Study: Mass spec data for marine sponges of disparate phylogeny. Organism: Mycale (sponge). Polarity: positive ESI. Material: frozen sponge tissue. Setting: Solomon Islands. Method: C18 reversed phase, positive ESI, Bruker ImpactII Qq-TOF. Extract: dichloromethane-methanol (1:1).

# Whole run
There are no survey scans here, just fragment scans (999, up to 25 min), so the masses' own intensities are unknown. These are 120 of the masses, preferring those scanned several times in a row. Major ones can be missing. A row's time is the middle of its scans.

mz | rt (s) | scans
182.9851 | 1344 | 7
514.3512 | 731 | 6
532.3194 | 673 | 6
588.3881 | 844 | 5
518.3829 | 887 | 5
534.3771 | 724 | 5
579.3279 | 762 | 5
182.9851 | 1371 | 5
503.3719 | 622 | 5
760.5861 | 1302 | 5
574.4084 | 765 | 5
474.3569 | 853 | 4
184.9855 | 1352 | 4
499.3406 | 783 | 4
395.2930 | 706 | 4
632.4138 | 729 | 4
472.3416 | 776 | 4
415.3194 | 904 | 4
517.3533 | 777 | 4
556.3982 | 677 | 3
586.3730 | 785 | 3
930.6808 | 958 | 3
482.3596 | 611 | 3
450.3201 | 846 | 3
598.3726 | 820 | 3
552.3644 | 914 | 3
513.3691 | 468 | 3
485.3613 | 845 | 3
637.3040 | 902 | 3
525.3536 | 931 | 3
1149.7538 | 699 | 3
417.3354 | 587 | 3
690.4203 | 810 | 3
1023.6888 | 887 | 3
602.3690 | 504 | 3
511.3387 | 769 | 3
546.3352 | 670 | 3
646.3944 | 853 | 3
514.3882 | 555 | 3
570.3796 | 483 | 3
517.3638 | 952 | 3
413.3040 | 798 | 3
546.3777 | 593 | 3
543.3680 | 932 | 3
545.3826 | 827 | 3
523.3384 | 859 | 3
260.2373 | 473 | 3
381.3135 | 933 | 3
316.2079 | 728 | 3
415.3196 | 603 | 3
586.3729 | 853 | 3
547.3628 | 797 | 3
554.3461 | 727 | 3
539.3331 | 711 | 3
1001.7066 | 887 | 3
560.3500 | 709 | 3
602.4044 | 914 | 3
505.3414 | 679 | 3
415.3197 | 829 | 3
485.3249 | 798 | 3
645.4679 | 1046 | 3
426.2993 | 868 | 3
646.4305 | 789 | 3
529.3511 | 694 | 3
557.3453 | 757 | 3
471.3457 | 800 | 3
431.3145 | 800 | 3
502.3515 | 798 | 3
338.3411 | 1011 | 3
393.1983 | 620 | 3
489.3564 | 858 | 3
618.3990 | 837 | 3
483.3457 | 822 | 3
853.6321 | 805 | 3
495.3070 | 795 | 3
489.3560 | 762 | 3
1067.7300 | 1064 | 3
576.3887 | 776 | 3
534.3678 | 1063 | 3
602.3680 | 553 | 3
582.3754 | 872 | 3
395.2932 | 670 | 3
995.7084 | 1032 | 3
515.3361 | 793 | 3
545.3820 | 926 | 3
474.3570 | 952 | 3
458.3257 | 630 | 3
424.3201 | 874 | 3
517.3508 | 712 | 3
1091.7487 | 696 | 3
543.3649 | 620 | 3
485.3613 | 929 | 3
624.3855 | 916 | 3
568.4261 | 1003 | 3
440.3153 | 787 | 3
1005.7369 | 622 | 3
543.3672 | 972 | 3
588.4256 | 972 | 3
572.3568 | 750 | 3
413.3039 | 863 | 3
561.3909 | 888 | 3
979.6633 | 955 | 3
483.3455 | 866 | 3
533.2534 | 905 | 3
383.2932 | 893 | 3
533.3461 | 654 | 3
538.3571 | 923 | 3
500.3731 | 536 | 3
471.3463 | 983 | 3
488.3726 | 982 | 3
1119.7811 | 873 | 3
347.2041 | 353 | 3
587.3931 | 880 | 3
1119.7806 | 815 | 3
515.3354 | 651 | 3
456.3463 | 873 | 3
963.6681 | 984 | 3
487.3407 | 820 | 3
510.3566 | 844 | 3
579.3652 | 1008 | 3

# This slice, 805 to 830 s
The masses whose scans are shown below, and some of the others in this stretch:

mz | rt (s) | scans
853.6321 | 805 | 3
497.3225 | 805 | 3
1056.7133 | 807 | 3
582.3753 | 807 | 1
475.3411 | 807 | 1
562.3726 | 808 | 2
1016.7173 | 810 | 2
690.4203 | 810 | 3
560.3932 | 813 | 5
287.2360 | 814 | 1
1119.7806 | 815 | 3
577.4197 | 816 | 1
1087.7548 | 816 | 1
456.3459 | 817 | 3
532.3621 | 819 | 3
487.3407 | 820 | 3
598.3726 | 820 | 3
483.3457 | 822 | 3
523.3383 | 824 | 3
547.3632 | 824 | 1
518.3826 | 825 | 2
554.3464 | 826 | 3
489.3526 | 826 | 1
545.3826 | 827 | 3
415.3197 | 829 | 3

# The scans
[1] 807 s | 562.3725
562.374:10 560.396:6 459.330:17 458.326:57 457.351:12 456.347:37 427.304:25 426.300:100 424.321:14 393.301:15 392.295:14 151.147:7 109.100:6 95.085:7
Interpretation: Candidate ion formulas, none certain: C32H52NO7+ 0.56. Under C32H52NO7+: peaks explained: 458.326 C28H44NO4+, 456.347 C29H46NO3+, 426.300 C27H40NO3+, 424.321 C28H42NO2+, 109.100 C8H13+, 95.085 C7H11+.

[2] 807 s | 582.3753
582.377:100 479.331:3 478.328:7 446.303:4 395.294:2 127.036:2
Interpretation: C33H53NNaO6+; most likely C33H53NO6 as [M+Na]+. No structure assigned. Another ion of the same compound would help confirm this. (p = 0.73).
Fragment ions: 127.036 = C4H8NaO3+; 582.377 = precursor

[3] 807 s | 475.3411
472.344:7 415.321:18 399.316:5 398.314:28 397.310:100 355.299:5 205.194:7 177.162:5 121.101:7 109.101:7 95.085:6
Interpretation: The ion is C29H47O5+. (p = 0.99).
Fragment ions: 95.085 = C7H11+; 109.101 = C8H13+; 177.162 = C13H21+; 355.299 = C25H39O+ loss of C4H8O4; 397.310 = C27H41O2+ loss of C2H6O3; 415.321 = C27H43O3+ loss of C2H4O2

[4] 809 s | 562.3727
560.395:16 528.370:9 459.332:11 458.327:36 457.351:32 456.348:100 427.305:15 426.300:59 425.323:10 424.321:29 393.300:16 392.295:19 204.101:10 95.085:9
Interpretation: Candidate ion formulas, none certain: C32H52NO7+ 0.54. Under C32H52NO7+: assigned ions: 458.327 C28H44NO4+, 456.348 C29H46NO3+, 426.300 C27H40NO3+, 424.321 C28H42NO2+, 393.300 C24H41O4+, 204.101 C12H14NO2+, 95.085 C7H11+.

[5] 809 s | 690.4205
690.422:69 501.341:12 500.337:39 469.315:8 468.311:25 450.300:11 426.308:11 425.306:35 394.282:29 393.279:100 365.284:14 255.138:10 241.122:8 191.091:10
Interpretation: Candidate ion formulas, none certain: C38H60NO10+ 0.34.

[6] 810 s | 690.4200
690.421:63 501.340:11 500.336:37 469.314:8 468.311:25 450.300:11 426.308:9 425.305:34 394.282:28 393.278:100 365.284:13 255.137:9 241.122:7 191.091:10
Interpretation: Candidate ion formulas, none certain: C38H60NO10+ 0.19.

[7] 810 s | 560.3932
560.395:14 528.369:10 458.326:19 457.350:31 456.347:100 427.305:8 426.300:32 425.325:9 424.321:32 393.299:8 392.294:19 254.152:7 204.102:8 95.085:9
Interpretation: C33H54NO6+; most likely C33H53NO6 as [M+H]+. No structure assigned. (p = 0.77).
Fragment ions: 95.085 = C7H11+; 204.102 = C12H14NO2+; 254.152 = C17H20NO+; 424.321 = C28H42NO2+ loss of C5H12O4; 426.300 = C27H40NO3+ loss of C6H14O3; 456.347 = C29H46NO3+ loss of C4H8O3; 458.326 = C28H44NO4+ loss of C5H10O2; 528.369 = C32H50NO5+ loss of CH4O; 560.395 = precursor

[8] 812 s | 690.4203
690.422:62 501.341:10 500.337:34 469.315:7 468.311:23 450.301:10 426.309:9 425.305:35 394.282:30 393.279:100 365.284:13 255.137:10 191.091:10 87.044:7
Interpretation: Fragments with one fitting formula: 87.044 C4H7O2+. Candidate ion formulas, none certain: C38H60NO10+ 0.29.

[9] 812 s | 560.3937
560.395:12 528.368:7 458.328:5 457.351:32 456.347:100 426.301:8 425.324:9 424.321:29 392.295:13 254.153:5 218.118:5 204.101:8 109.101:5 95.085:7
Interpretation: C33H54NO6+; most likely C33H53NO6 as [M+H]+. No structure assigned. (p = 0.78).
Fragment ions: 95.085 = C7H11+; 109.101 = C8H13+; 204.101 = C12H14NO2+; 218.118 = C13H16NO2+; 254.153 = C17H20NO+; 424.321 = C28H42NO2+ loss of C5H12O4; 426.301 = C27H40NO3+ loss of C6H14O3; 456.347 = C29H46NO3+ loss of C4H8O3; 458.328 = C28H44NO4+ loss of C5H10O2; 528.368 = C32H50NO5+ loss of CH4O; 560.395 = precursor

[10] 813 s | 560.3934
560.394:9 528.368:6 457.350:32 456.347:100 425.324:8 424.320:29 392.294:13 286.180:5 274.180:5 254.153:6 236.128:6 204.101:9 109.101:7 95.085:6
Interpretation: C33H54NO6+; most likely C33H53NO6 as [M+H]+. No structure assigned. (p = 0.78).
Fragment ions: 95.085 = C7H11+; 109.101 = C8H13+; 204.101 = C12H14NO2+; 236.128 = C13H18NO3+; 254.153 = C17H20NO+; 274.180 = C17H24NO2+; 286.180 = C18H24NO2+; 424.320 = C28H42NO2+ loss of C5H12O4; 456.347 = C29H46NO3+ loss of C4H8O3; 528.368 = C32H50NO5+ loss of CH4O; 560.394 = precursor

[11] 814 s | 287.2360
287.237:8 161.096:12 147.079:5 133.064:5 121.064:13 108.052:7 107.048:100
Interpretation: The ion is C20H31O+. (p = 1.00).
Fragment ions: 107.048 = C7H7O+ loss of C13H24; 121.064 = C8H9O+ loss of C12H22; 133.064 = C9H9O+ loss of C11H22; 147.079 = C10H11O+ loss of C10H20; 161.096 = C11H13O+ loss of C9H18; 287.237 = precursor
Possible structures for C20H30O [M+H]+ (probability): 14-Isopropylpodocarpa-8,11,13-trien-13-ol, CC(C)c1c(O)ccc2c1CCC1C(C)(C)CCCC21C: 11%; Ferruginol, CC(C)c1cc2c(cc1O)C1(C)CCCC(C)(C)C1CC2: 5%; something else: 84%

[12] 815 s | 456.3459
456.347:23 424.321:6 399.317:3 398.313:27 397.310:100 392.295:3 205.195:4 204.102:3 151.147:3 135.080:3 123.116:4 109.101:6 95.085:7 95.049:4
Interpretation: Best ion formula, uncertain: C29H46NO3+. (p = 0.79).
Fragment ions: 95.085 = C7H11+; 109.101 = C8H13+; 397.310 = C27H41O2+ loss of C2H5NO; 424.321 = C28H42NO2+ loss of CH4O; 456.347 = precursor

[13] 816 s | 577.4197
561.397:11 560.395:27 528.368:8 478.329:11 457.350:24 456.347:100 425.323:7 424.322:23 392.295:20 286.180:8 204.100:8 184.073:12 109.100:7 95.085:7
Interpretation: Best ion formula, uncertain: C33H57N2O6+. (p = 0.58).
Fragment ions: 95.085 = C7H11+; 109.100 = C8H13+; 204.100 = C12H14NO2+; 286.180 = C18H24NO2+; 456.347 = C29H46NO3+ loss of C4H11NO3; 478.329 = C31H44NO3+; 528.368 = C32H50NO5+; 560.395 = C33H54NO6+ loss of NH3

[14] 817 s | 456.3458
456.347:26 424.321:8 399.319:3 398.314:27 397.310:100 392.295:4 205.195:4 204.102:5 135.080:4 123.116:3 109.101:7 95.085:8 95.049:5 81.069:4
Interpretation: Best ion formula, uncertain: C29H46NO3+. (p = 0.79).
Fragment ions: 95.049 = C6H7O+; 95.085 = C7H11+; 109.101 = C8H13+; 135.080 = C9H11O+; 204.102 = C12H14NO2+; 392.295 = C27H38NO+; 397.310 = C27H41O2+ loss of C2H5NO; 424.321 = C28H42NO2+ loss of CH4O; 456.347 = precursor

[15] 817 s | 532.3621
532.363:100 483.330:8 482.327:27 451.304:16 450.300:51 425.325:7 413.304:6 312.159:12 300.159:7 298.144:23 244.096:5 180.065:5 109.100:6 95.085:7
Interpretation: Fragments with one fitting formula: 95.085 C7H11+.

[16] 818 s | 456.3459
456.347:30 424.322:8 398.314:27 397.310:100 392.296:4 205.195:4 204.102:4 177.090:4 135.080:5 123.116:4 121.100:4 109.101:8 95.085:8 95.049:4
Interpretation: Best ion formula, uncertain: C29H46NO3+. (p = 0.79).
Fragment ions: 95.049 = C6H7O+; 95.085 = C7H11+; 109.101 = C8H13+; 135.080 = C9H11O+; 204.102 = C12H14NO2+; 392.296 = C27H38NO+; 397.310 = C27H41O2+ loss of C2H5NO; 424.322 = C28H42NO2+ loss of CH4O; 456.347 = precursor

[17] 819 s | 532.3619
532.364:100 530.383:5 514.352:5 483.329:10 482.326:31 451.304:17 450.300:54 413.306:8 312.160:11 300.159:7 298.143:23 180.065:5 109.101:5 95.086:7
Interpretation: Fragments with one fitting formula: 109.101 C8H13+, 95.086 C7H11+.

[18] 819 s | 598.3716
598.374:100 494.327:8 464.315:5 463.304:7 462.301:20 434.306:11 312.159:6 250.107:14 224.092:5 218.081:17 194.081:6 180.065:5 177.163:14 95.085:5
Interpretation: Fragments with one fitting formula: 95.085 C7H11+. Candidate ion formulas, none certain: C35H52NO7+ 0.14.

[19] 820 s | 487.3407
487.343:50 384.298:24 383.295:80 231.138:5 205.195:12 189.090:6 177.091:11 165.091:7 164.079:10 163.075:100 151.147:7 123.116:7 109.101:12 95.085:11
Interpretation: C30H47O5+; most likely C30H46O5 as [M+H]+. No structure assigned. (p = 0.81).
Fragment ions: 95.085 = C7H11+; 109.101 = C8H13+; 163.075 = C10H11O2+; 165.091 = C10H13O2+; 177.091 = C11H13O2+; 189.090 = C12H13O2+; 231.138 = C15H19O2+; 383.295 = C26H39O2+ loss of C4H8O3; 487.343 = precursor
Possible structures for C30H46O5 [M+H]+ (probability): CC(=O)C1=CCC2C3(C)CCC4C(C)(C)CCCC4(C)C3CC(OC(=O)CC(C)O)C2(C)C1C=O: 6%; CCC1(C)CCCC2(C)C1CCC1(C)C3CC(=O)C(C(C)=O)=CC3(C)C(OC(=O)CC(C)O)CC21 (in silico): 5%; something else: 89%

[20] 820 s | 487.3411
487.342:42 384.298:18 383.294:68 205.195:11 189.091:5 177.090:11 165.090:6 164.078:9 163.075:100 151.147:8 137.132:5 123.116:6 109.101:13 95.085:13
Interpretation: C30H47O5+; most likely C30H46O5 as [M+H]+. No structure assigned. (p = 0.81).
Fragment ions: 95.085 = C7H11+; 109.101 = C8H13+; 163.075 = C10H11O2+; 165.090 = C10H13O2+; 177.090 = C11H13O2+; 189.091 = C12H13O2+; 383.294 = C26H39O2+ loss of C4H8O3; 487.342 = precursor
Possible structures for C30H46O5 [M+H]+ (probability): CC(=O)C1=CCC2C3(C)CCC4C(C)(C)CCCC4(C)C3CC(OC(=O)CC(C)O)C2(C)C1C=O: 6%; CCC1(C)CCCC2(C)C1CCC1(C)C3CC(=O)C(C(C)=O)=CC3(C)C(OC(=O)CC(C)O)CC21 (in silico): 5%; something else: 89%

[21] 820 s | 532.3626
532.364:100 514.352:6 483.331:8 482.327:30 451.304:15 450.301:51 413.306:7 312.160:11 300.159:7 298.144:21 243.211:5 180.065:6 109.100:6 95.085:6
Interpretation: Losses from the precursor: H2O to 514.352. Fragments with one fitting formula: 95.085 C7H11+.

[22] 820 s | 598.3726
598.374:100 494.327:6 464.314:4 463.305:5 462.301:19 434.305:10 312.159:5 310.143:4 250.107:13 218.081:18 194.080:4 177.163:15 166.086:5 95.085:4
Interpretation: Fragments with one fitting formula: 95.085 C7H11+. Candidate ion formulas, none certain: C35H52NO7+ 0.24.

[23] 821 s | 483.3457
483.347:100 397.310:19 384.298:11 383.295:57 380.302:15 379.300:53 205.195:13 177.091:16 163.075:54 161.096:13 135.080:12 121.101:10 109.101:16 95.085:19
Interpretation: The ion is C31H47O4+. (p = 0.99).
Fragment ions: 95.085 = C7H11+; 109.101 = C8H13+; 135.080 = C9H11O+; 161.096 = C11H13O+; 163.075 = C10H11O2+; 177.091 = C11H13O2+; 379.300 = C27H39O+ loss of C4H8O3; 383.295 = C26H39O2+ loss of C5H8O2; 397.310 = C27H41O2+ loss of C4H6O2; 483.347 = precursor

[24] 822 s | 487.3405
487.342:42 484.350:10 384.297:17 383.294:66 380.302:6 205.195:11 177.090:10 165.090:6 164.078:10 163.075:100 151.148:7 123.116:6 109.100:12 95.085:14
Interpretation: C30H47O5+; most likely C30H46O5 as [M+H]+. No structure assigned. (p = 0.81).
Fragment ions: 95.085 = C7H11+; 109.100 = C8H13+; 163.075 = C10H11O2+; 165.090 = C10H13O2+; 177.090 = C11H13O2+; 383.294 = C26H39O2+ loss of C4H8O3; 487.342 = precursor
Possible structures for C30H46O5 [M+H]+ (probability): CC(=O)C1=CCC2C3(C)CCC4C(C)(C)CCCC4(C)C3CC(OC(=O)CC(C)O)C2(C)C1C=O: 6%; CCC1(C)CCCC2(C)C1CCC1(C)C3CC(=O)C(C(C)=O)=CC3(C)C(OC(=O)CC(C)O)CC21 (in silico): 5%; something else: 89%

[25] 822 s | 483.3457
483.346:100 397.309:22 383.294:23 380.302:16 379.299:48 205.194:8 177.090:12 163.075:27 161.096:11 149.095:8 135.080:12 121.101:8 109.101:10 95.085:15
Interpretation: The ion is C31H47O4+. (p = 0.99).
Fragment ions: 95.085 = C7H11+; 109.101 = C8H13+; 135.080 = C9H11O+; 149.095 = C10H13O+; 161.096 = C11H13O+; 163.075 = C10H11O2+; 177.090 = C11H13O2+; 379.299 = C27H39O+ loss of C4H8O3; 383.294 = C26H39O2+ loss of C5H8O2; 397.309 = C27H41O2+ loss of C4H6O2; 483.346 = precursor

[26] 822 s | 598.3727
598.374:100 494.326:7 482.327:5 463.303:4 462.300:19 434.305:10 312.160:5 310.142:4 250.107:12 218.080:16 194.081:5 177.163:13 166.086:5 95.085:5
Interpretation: Candidate ion formulas, none certain: C35H52NO7+ 0.24.

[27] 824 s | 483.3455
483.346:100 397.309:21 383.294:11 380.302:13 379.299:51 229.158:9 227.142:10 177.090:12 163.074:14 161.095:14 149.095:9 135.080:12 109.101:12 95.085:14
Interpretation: The ion is C31H47O4+. (p = 0.99).
Fragment ions: 95.085 = C7H11+; 109.101 = C8H13+; 135.080 = C9H11O+; 149.095 = C10H13O+; 161.095 = C11H13O+; 163.074 = C10H11O2+; 177.090 = C11H13O2+; 227.142 = C16H19O+; 229.158 = C16H21O+; 379.299 = C27H39O+ loss of C4H8O3; 383.294 = C26H39O2+ loss of C5H8O2; 397.309 = C27H41O2+ loss of C4H6O2; 483.346 = precursor

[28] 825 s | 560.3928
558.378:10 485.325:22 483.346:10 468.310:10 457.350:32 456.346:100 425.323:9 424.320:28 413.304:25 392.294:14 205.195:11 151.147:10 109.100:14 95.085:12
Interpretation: Fragments with one fitting formula: 109.100 C8H13+.

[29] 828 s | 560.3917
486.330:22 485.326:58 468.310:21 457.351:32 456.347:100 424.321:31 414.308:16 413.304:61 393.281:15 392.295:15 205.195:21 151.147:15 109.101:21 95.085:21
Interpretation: Best ion formula, uncertain: C33H54NO6+. Another ion of the same compound would help confirm this. (p = 0.64).
Fragment ions: 95.085 = C7H11+; 109.101 = C8H13+; 413.304 = C27H41O3+ loss of C6H13NO3; 424.321 = C28H42NO2+ loss of C5H12O4; 456.347 = C29H46NO3+ loss of C4H8O3; 485.326 = C30H45O5+ loss of C3H9NO

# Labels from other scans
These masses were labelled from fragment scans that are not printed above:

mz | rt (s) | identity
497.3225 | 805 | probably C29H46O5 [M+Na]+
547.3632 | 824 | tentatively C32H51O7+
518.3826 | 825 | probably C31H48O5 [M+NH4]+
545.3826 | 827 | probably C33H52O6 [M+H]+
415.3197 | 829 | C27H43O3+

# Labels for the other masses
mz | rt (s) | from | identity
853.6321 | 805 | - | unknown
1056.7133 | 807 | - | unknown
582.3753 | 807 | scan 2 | probably C33H53NO6 [M+Na]+
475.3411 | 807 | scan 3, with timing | probably [M+H]+ of the molecule that gives 497.3225 (C29H46O5)
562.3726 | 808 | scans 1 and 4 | unknown
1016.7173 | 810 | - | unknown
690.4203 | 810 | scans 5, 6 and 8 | unknown
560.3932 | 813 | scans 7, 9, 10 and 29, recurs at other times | probably C33H53NO6 [M+H]+ (perhaps background, or a peak's tail)
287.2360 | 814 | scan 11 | C20H31O+
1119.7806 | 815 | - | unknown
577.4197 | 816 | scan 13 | tentatively C33H57N2O6+
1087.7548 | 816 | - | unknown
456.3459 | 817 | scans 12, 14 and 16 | tentatively C29H46NO3+
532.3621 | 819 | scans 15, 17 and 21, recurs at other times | unknown (perhaps background, or a peak's tail)
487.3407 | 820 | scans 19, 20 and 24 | probably C30H46O5 [M+H]+
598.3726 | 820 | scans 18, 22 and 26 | unknown
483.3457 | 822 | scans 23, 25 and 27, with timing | probably [M+H-H2O]+ of the molecule that gives 518.3826 (C31H48O5)
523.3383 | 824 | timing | probably [M+Na]+ of the molecule that gives 518.3826 (C31H48O5)
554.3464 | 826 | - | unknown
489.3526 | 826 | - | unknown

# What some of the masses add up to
- At 805 s, 2 masses probably come from one molecule, C29H46O5: 497.3225 [M+Na]+ and 475.3411 [M+H]+.
- At 825 s, 3 masses probably come from one molecule, C31H48O5: 518.3826 [M+NH4]+, 523.3383 [M+Na]+ and 483.3457 [M+H-H2O]+.